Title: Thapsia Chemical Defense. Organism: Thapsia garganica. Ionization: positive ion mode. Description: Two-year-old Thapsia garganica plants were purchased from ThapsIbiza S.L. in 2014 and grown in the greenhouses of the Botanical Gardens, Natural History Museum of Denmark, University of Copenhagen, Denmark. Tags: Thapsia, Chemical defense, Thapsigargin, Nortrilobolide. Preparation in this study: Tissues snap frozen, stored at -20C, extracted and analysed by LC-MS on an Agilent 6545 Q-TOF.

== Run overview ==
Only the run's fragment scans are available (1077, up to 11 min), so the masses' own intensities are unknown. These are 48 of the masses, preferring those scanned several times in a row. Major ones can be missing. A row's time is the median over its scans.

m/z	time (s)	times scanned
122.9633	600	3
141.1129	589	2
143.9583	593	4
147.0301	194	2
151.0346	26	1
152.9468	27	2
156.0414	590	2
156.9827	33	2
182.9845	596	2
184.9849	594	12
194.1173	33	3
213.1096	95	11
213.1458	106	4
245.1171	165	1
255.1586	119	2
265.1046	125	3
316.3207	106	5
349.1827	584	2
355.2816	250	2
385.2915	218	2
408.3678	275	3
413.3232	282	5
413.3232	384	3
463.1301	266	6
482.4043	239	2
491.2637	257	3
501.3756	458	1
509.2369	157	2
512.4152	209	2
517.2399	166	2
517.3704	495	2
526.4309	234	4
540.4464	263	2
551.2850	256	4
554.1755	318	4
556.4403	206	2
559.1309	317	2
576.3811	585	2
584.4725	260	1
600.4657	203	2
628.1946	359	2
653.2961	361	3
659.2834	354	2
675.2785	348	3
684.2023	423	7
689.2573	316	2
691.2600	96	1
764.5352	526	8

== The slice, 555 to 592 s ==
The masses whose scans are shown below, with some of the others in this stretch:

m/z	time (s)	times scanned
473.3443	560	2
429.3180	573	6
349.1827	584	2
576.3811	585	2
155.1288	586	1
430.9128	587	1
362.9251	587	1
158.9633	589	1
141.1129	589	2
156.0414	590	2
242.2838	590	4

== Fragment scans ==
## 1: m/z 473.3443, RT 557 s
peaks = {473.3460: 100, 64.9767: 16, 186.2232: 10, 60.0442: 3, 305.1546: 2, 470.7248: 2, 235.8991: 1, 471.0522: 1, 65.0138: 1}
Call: Ion formula probably C24H50NaO7+. A better scan would help confirm this.

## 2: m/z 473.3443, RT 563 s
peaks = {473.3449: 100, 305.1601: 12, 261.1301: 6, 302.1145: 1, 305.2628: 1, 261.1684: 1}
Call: Ion formula probably C24H50NaO7+. A better scan would help confirm this.

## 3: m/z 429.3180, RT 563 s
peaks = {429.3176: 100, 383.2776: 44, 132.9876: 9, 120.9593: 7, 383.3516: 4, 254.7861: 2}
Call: Ion formula probably C22H46NaO6+. A better scan would help confirm this.
Annotated peaks:
383.2776 C20H40NaO5+ loss of C2H6O
429.3176 C22H46NaO6+ precursor

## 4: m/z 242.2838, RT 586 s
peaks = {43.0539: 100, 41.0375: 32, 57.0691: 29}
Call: The ion is C16H36N+.
Annotated peaks:
41.0375 C3H5+
43.0539 C3H7+ loss of C13H29N
57.0691 C4H9+ loss of C12H27N

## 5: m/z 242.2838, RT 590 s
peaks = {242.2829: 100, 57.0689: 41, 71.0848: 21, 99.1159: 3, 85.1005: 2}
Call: The ion is C16H36N+.
Annotated peaks:
57.0689 C4H9+ loss of C12H27N
71.0848 C5H11+ loss of C11H25N
85.1005 C6H13+ loss of C10H23N
99.1159 C7H15+ loss of C9H21N
242.2829 C16H36N+ precursor

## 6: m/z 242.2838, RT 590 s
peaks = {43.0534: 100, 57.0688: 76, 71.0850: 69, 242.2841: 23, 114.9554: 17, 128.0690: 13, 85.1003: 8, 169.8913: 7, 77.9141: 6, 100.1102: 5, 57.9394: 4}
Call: The ion is C16H36N+. Class: Organonitrogen compounds.
Annotated peaks:
43.0534 C3H7+ loss of C13H29N
57.0688 C4H9+ loss of C12H27N
71.0850 C5H11+ loss of C11H25N
85.1003 C6H13+ loss of C10H23N
242.2841 C16H36N+ precursor

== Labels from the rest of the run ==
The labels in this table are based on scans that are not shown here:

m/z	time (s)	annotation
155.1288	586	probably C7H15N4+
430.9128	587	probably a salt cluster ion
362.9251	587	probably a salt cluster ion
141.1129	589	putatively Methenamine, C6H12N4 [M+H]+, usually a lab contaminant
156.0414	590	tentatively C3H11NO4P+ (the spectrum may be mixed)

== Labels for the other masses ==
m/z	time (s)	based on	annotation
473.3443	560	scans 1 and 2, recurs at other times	tentatively C24H50NaO7+ (perhaps background, or a peak's tail)
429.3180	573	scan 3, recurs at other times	tentatively C22H46NaO6+ (perhaps background, or a peak's tail)
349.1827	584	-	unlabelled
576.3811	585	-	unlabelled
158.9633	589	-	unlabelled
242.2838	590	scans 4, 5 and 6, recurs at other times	C16H36N+ (perhaps background, or a peak's tail)